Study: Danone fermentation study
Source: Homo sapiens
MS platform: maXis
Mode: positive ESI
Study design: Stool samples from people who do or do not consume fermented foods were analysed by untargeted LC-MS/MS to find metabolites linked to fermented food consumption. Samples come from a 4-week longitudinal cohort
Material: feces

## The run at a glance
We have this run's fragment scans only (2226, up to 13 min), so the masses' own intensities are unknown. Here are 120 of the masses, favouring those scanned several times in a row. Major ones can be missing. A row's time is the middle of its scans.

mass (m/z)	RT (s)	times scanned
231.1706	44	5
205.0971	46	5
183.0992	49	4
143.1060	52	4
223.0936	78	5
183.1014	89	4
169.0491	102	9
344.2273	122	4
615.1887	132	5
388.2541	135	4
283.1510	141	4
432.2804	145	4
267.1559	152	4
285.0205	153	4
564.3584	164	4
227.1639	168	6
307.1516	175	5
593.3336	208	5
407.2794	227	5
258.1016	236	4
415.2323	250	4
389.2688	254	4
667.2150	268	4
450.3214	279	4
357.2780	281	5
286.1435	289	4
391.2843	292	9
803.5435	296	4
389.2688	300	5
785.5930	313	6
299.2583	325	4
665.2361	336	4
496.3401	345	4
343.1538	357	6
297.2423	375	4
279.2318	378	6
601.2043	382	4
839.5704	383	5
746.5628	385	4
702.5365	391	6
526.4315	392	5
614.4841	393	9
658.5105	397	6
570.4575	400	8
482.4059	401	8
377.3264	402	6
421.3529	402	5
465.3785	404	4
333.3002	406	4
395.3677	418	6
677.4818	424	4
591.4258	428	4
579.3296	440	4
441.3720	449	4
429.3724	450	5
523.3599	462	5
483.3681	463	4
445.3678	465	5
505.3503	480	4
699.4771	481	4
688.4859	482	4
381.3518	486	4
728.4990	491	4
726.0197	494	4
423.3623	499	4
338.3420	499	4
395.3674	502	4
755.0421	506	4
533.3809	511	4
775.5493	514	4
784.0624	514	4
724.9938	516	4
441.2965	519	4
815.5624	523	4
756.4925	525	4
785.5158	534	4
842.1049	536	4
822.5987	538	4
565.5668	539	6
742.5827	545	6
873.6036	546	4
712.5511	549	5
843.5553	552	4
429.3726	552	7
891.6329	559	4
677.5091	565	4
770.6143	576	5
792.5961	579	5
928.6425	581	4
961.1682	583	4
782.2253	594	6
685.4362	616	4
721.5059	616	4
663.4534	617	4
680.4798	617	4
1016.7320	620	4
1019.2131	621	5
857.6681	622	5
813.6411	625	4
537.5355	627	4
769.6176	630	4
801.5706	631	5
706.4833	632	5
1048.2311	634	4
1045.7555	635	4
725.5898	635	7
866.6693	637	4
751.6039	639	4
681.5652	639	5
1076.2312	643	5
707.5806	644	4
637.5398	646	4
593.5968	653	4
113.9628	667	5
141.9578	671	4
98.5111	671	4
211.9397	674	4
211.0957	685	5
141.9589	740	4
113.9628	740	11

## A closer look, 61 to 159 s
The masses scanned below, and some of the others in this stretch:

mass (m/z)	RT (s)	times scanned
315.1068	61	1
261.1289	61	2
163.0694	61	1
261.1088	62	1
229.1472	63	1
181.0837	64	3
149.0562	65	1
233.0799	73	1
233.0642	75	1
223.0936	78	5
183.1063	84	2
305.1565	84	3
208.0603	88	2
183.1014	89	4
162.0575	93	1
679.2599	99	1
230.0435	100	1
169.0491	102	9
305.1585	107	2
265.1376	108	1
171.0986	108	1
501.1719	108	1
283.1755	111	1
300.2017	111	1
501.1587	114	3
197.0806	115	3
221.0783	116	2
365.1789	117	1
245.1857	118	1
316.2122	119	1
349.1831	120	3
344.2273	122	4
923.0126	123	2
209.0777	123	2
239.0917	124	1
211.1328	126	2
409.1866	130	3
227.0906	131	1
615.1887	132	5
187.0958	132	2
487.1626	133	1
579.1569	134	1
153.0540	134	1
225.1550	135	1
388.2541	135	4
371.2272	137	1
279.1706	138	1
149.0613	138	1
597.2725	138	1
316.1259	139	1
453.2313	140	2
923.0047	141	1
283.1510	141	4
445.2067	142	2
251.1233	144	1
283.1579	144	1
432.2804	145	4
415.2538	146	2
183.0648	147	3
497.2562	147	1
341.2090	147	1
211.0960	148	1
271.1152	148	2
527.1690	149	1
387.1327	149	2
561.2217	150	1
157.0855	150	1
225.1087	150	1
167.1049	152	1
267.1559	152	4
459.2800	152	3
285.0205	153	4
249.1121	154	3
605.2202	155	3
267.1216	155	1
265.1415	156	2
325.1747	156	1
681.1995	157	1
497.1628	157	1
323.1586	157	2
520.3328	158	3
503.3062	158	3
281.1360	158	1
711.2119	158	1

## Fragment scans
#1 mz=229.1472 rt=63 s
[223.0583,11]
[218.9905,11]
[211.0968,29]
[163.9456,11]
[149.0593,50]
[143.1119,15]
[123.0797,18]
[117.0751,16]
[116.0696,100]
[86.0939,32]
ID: Unassigned.

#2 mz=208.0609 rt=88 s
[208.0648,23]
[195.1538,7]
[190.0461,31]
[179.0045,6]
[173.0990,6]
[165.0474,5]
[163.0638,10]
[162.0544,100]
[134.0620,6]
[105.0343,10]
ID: The ion is C10H10NO4+.
Assigned peaks: m/z 162.0544 C9H8NO2+ loss of CH2O2

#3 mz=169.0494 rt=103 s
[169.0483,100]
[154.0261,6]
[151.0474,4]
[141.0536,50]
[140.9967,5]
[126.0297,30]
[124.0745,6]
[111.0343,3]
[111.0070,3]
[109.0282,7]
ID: Ion C8H9O4+, likely [M+H]+ of C8H8O4; structure open.
Assigned peaks: m/z 109.0282 C6H5O2+ loss of C2H4O2; m/z 111.0070 C5H3O3+ loss of C3H6O; m/z 126.0297 C6H6O3+•; m/z 141.0536 C7H9O3+ loss of CO; m/z 154.0261 C7H6O4+•; m/z 169.0483 C8H9O4+ (precursor)
Possible structures for C8H8O4 [M+H]+ (probability): 2,6-Dimethoxyquinone, COC1=CC(=O)C=C(OC)C1=O, p=0.33; 3-methoxy-5-methylcyclohex-5-ene-1,2,4-trione, COC1C(=O)C(=O)C=C(C)C1=O, p=0.03; other, p=0.64

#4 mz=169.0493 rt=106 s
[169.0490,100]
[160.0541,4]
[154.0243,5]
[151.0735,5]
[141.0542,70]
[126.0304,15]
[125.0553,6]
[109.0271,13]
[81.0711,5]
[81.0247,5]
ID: Ion C8H9O4+, likely [M+H]+ of C8H8O4; structure open.
Assigned peaks: m/z 109.0271 C6H5O2+ loss of C2H4O2; m/z 126.0304 C6H6O3+•; m/z 141.0542 C7H9O3+ loss of CO; m/z 169.0490 C8H9O4+ (precursor)
Possible structures for C8H8O4 [M+H]+ (probability): 2,6-Dimethoxyquinone, COC1=CC(=O)C=C(OC)C1=O, p=0.10; (2-hydroxy-4-methoxyphenyl) formate, COc1ccc(OC=O)c(O)c1, p=0.07; other, p=0.83

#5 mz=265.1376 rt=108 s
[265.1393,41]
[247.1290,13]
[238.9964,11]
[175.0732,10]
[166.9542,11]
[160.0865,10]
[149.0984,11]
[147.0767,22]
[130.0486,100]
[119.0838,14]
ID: Unassigned.

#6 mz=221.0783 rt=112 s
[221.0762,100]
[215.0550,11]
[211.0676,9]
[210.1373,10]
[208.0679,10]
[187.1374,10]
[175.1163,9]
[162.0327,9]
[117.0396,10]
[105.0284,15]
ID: Ion formula probably C10H14NaO4+. A better scan would help confirm this.

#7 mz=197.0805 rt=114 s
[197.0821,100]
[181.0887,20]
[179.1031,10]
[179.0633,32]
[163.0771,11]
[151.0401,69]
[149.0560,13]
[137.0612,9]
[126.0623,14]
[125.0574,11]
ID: Unknown.

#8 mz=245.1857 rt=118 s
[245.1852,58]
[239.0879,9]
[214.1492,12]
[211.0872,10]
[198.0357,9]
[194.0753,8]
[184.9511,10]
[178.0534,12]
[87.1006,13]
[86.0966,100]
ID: Ion C12H25N2O3+, likely [M+H]+ of C12H24N2O3; structure open.
Assigned peaks: m/z 86.0966 C5H12N+; m/z 245.1852 C12H25N2O3+ (precursor)
Possible structures for C12H24N2O3 [M+H]+ (probability): Leucylleucine, CC(C)CC(N)C(=O)NC(CC(C)C)C(=O)O, p=0.07; H-Leu-Ile-OH, CCC(C)C(NC(=O)C(N)CC(C)C)C(=O)O, p=0.05; other, p=0.88

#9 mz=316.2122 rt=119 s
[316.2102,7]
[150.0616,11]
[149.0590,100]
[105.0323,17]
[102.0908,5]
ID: Ion formula probably C16H30NO5+. A better scan would help confirm this.
Assigned peaks: m/z 102.0908 C5H12NO+; m/z 105.0323 C7H5O+; m/z 149.0590 C9H9O2+; m/z 316.2102 C16H30NO5+ (precursor)

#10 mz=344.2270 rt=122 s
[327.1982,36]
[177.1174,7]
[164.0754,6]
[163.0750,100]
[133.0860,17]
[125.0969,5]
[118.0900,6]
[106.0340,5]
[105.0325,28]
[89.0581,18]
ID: Tentatively heptaethylene glycol, OCCOCCOCCOCCOCCOCCOCCO (C14H30O8, [M+NH4]+). A better scan would help confirm this.
Assigned peaks: m/z 105.0325 C7H5O+; m/z 133.0860 C6H13O3+; m/z 163.0750 C10H11O2+
Possible structures for C14H30O8 [M+NH4]+ (probability): heptaethylene glycol, OCCOCCOCCOCCOCCOCCOCCO, p=0.51; other, p=0.49

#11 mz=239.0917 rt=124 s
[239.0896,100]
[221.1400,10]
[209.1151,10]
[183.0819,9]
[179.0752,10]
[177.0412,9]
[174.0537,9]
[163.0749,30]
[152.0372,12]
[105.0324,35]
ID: Ion formula probably C12H15O5+.

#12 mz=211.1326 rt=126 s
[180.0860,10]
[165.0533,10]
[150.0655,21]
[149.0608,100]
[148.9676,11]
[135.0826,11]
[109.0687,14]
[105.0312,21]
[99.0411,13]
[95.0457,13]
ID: The ion is C12H19O3+. A better scan would help confirm this.

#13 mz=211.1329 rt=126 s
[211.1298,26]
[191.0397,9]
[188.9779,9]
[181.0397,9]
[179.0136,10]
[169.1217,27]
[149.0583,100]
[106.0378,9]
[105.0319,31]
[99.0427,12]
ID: The ion is C12H19O3+.
Assigned peaks: m/z 99.0427 C5H7O2+; m/z 149.0583 C9H9O2+; m/z 169.1217 C10H17O2+ loss of C2H2O; m/z 211.1298 C12H19O3+ (precursor)

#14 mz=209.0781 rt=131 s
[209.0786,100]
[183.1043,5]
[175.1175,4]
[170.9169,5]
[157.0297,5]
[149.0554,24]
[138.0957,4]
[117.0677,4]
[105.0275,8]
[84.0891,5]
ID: Ion formula probably C9H14NaO4+. A better scan would help confirm this.

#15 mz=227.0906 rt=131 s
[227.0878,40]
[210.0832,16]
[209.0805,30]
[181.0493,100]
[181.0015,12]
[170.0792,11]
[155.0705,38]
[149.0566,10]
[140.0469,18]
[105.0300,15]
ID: Ion formula probably C11H15O5+.
Assigned peaks: m/z 140.0469 C7H8O3+•; m/z 155.0705 C8H11O3+ loss of C3H4O2; m/z 181.0493 C9H9O4+ loss of C2H6O; m/z 209.0805 C11H13O4+ loss of H2O; m/z 227.0878 C11H15O5+ (precursor)
Possible structures for C11H14O5 [M+H]+ (probability): COc1cc(C(=O)CCO)cc(OC)c1O, p=0.10; other, p=0.90

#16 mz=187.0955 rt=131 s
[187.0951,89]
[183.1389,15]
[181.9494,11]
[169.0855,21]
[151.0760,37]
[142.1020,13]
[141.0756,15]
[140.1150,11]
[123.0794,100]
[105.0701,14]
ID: Ion formula probably C9H15O4+. A better scan would help confirm this.

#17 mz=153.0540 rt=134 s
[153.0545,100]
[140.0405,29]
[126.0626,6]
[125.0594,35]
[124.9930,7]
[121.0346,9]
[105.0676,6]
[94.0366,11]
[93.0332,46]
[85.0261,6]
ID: The ion is C8H9O3+. A better scan would help confirm this.

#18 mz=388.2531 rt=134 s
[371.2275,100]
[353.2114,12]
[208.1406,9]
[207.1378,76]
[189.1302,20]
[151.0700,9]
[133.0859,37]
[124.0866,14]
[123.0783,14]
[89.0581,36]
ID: Ion formula probably C16H38NO9+.

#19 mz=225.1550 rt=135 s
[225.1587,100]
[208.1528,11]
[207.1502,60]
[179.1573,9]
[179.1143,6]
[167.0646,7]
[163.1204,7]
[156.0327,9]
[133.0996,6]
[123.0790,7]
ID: No confident match or formula.

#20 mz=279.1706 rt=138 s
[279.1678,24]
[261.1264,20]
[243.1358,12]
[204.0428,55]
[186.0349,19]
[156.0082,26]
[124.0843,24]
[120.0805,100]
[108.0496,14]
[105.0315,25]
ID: Ion formula probably C15H23N2O3+.

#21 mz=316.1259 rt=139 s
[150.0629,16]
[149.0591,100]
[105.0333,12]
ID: Likely Diethylene glycol dibenzoate, O=C(OCCOCCOC(=O)c1ccccc1)c1ccccc1 (C18H18O5, [M+H]+). The selected precursor is its M+1 isotope peak.

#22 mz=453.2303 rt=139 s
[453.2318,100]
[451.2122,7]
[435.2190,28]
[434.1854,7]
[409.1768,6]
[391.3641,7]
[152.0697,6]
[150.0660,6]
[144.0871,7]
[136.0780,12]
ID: Precursor loses H2O to 435.2190. Fragments with one fitting formula: 152.0697 C8H10NO2+.

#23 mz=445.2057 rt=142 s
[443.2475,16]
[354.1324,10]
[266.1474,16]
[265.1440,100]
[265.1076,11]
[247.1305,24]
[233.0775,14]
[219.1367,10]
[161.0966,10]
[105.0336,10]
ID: The ion is C21H33O10+. A better scan would help confirm this.

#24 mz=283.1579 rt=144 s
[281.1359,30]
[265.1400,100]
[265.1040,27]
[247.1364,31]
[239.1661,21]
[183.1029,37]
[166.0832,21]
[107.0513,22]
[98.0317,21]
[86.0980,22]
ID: Precursor loses 2 H2O to 247.1364, CO2 to 239.1661.

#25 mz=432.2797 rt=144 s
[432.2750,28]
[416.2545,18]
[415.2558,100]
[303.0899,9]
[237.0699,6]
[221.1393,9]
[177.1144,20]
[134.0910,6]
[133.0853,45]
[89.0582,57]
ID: Ion formula probably C18H42NO10+. Another ion of the same compound would help confirm this.

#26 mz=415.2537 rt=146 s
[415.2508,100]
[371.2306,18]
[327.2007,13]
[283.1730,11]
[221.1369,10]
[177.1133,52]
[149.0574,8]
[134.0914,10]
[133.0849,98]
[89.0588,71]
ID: Likely Nonaethylene glycol, OCCOCCOCCOCCOCCOCCOCCOCCOCCO (C18H38O10, [M+H]+). A better scan would help confirm this.
Assigned peaks: m/z 89.0588 C4H9O2+ from *CCOCCO; m/z 133.0849 C6H13O3+ from *CCOCCOCCO; m/z 221.1369 C10H21O5+ from *CCOCCOCCOCCOCCO; m/z 283.1730 C12H27O7+ from *OCCOCCOCCOCCOCCOCCO; m/z 327.2007 C14H31O8+ from *OCCOCCOCCOCCOCCOCCOCCO; m/z 415.2508 C18H39O10+ (precursor)
Possible structures for C18H38O10 [M+H]+ (probability): Nonaethylene glycol, OCCOCCOCCOCCOCCOCCOCCOCCOCCO, p=0.90; other, p=0.10

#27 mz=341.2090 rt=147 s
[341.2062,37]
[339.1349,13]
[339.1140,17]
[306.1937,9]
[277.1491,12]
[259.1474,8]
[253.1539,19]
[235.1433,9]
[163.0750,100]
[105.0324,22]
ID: Ion formula probably C20H30NaO3+.
Assigned peaks: m/z 105.0324 C7H5O+; m/z 163.0750 C10H11O2+; m/z 341.2062 C20H30NaO3+ (precursor)

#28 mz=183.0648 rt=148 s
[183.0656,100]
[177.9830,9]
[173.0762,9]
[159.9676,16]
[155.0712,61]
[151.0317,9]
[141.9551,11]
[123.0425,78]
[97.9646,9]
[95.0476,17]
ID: Ion C9H11O4+, likely [M+H]+ of C9H10O4; structure open.

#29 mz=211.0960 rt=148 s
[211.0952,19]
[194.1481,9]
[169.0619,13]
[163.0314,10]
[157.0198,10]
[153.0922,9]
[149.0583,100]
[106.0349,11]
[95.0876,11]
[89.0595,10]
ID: Ion formula probably C11H15O4+.
Assigned peaks: m/z 89.0595 C4H9O2+; m/z 149.0583 C9H9O2+ loss of C2H6O2; m/z 211.0952 C11H15O4+ (precursor)

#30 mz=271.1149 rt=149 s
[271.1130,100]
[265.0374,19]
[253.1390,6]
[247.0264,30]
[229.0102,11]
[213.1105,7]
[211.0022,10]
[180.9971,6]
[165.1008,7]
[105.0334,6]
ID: Unknown.

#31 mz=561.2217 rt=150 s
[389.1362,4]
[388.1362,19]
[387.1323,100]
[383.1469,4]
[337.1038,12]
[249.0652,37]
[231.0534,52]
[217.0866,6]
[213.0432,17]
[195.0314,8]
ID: Candidate ion formulas, none certain: C23H37N4O10S+, score 0.23.

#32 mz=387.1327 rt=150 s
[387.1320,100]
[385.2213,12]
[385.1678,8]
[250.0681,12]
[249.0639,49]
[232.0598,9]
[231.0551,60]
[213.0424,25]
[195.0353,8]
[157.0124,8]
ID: Fragments with one fitting formula: 157.0124 C6H5O5+.

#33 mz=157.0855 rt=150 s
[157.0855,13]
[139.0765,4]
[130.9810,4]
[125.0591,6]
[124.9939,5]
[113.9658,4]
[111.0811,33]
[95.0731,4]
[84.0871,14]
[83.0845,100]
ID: Ion C8H13O3+, likely [M+H]+ of C8H12O3; structure open. A better scan would help confirm this.
Assigned peaks: m/z 83.0845 C6H11+ loss of C2H2O3; m/z 125.0591 C7H9O2+ loss of CH4O; m/z 157.0855 C8H13O3+ (precursor)
Possible structures for C8H12O3 [M+H]+ (probability): 3,3,5-trimethyloxane-2,6-dione, CC1CC(C)(C)C(=O)OC1=O, p=0.10; other, p=0.90

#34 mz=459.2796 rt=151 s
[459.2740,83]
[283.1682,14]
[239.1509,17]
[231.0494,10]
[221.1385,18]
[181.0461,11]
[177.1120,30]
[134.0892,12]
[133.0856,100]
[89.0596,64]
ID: Fragments with one fitting formula: 133.0856 C6H13O3+, 89.0596 C4H9O2+. Commonly read as 133.0856 (polyethylene glycol unit), 89.0596 (polyethylene glycol unit), though other structures fit.

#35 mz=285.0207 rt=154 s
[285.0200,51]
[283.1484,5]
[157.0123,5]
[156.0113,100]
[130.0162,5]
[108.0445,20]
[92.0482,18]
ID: Putatively Sulfachloropyridazine (C10H9ClN4O2S, [M+H]+): Nc1ccc(S(=O)(=O)Nc2ccc(Cl)nn2)cc1 Could also be Sulfaclozine (Nc1ccc(S(=O)(=O)Nc2cncc(Cl)n2)cc1).
Assigned peaks: m/z 92.0482 C6H6N+; m/z 108.0445 C6H6NO+; m/z 130.0162 C4H5ClN3+; m/z 156.0113 C6H6NO2S+; m/z 285.0200 C10H10ClN4O2S+ (precursor)

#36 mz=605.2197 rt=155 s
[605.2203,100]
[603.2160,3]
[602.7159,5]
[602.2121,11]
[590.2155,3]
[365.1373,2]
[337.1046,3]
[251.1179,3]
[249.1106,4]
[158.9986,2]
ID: Ion formula probably C28H38NaO13+. A better scan would help confirm this.

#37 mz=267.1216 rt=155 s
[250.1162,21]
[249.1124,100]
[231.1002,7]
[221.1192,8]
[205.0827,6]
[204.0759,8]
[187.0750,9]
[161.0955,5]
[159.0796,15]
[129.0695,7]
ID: The ion is C14H19O5+. A better scan would help confirm this.

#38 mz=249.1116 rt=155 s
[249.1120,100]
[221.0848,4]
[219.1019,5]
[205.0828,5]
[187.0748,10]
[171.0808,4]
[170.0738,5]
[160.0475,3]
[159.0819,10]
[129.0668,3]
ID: Ion formula probably C14H17O4+.

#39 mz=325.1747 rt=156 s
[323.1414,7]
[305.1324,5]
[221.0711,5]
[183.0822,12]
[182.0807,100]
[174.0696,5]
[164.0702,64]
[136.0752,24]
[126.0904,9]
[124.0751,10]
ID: Ion formula probably C16H25N2O5+. A better scan would help confirm this.
Assigned peaks: m/z 124.0751 C7H10NO+; m/z 126.0904 C7H12NO+; m/z 136.0752 C8H10NO+; m/z 164.0702 C9H10NO2+; m/z 182.0807 C9H12NO3+

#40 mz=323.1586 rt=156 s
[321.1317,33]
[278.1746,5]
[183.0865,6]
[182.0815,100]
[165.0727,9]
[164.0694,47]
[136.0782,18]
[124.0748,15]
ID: Ion formula probably C16H23N2O5+. A better scan would help confirm this.

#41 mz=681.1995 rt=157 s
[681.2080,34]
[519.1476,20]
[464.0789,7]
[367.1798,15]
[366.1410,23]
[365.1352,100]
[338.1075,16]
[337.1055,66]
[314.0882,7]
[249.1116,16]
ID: Ion formula probably C29H38NaO17+.
Assigned peaks: m/z 249.1116 C14H17O4+; m/z 337.1055 C20H17O5+; m/z 365.1352 C20H22NaO5+; m/z 519.1476 C25H27O12+

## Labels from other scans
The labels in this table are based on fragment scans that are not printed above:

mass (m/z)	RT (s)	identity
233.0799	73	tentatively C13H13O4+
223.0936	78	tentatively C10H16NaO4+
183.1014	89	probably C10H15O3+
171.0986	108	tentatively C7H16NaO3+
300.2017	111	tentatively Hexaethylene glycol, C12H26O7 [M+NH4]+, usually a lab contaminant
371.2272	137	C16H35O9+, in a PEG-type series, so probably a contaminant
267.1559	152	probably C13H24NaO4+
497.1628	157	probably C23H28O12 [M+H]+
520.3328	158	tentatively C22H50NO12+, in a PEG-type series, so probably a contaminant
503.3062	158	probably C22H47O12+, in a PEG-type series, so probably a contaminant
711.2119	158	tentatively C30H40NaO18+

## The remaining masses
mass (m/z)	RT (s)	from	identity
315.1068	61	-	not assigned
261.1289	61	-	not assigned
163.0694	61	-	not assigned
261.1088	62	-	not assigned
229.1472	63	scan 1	not assigned
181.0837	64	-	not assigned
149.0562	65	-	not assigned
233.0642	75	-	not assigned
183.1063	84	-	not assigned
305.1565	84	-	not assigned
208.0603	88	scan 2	C10H10NO4+
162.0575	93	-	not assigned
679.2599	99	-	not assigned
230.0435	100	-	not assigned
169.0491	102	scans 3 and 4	probably C8H8O4 [M+H]+
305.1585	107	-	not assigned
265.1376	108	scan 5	not assigned
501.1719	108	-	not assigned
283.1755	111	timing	probably [M+H]+ of the molecule that gives 300.2017 (tentatively Hexaethylene glycol), usually a lab contaminant
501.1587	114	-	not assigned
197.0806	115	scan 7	not assigned
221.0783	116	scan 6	tentatively C10H14NaO4+
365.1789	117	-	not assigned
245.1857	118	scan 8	probably C12H24N2O3 [M+H]+
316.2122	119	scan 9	tentatively C16H30NO5+
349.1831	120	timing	probably [M+Na]+ of the molecule that gives 344.2273 (tentatively heptaethylene glycol), usually a lab contaminant
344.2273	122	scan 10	tentatively heptaethylene glycol, C14H30O8 [M+NH4]+, usually a lab contaminant
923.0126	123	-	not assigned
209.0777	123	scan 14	tentatively C9H14NaO4+
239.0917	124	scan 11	tentatively C12H15O5+
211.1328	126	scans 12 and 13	probably C12H19O3+
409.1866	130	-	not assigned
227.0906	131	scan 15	tentatively C11H15O5+
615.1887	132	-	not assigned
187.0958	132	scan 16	tentatively C9H15O4+
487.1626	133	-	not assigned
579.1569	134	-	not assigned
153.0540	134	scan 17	probably C8H9O3+
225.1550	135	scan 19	not assigned
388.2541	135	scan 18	tentatively C16H38NO9+
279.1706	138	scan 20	tentatively C15H23N2O3+
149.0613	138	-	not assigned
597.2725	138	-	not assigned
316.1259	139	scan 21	perhaps an isotope peak of C18H19O5+
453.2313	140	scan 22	not assigned
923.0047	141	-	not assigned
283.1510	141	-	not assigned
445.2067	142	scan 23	probably C21H33O10+
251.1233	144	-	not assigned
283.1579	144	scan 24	not assigned
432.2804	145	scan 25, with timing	probably [M+NH4]+ of the molecule that gives 415.2538 (likely Nonaethylene glycol), usually a lab contaminant
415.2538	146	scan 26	likely Nonaethylene glycol, C18H38O10 [M+H]+, usually a lab contaminant
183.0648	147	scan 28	probably C9H10O4 [M+H]+
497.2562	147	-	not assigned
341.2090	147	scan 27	tentatively C20H30NaO3+
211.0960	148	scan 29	tentatively C11H15O4+
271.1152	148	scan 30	not assigned
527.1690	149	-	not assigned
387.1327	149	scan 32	not assigned
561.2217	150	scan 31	not assigned
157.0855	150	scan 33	probably C8H12O3 [M+H]+
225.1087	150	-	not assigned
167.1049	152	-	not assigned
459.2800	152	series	probably a PEG-type polymer or detergent, one of a series 44.026 Da apart in neutral mass
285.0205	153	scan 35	putatively Sulfachloropyridazine or an isomer, C10H9ClN4O2S [M+H]+, often an added standard
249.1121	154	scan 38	tentatively C14H17O4+
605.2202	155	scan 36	tentatively C28H38NaO13+
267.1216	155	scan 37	probably C14H19O5+
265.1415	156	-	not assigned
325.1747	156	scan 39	tentatively C16H25N2O5+
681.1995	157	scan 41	tentatively C29H38NaO17+
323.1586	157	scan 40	tentatively C16H23N2O5+
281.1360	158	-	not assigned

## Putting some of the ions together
- At 111 s, 2 masses probably come from one molecule, tentatively Hexaethylene glycol (C12H26O7), usually a lab contaminant: 300.2017 [M+NH4]+ and 283.1755 [M+H]+.
- At 122 s, 2 masses probably come from one molecule, tentatively heptaethylene glycol (C14H30O8), usually a lab contaminant: 344.2273 [M+NH4]+ and 349.1831 [M+Na]+.
- At 146 s, 2 masses probably come from one molecule, likely Nonaethylene glycol (C18H38O10), usually a lab contaminant: 415.2538 [M+H]+ and 432.2804 [M+NH4]+.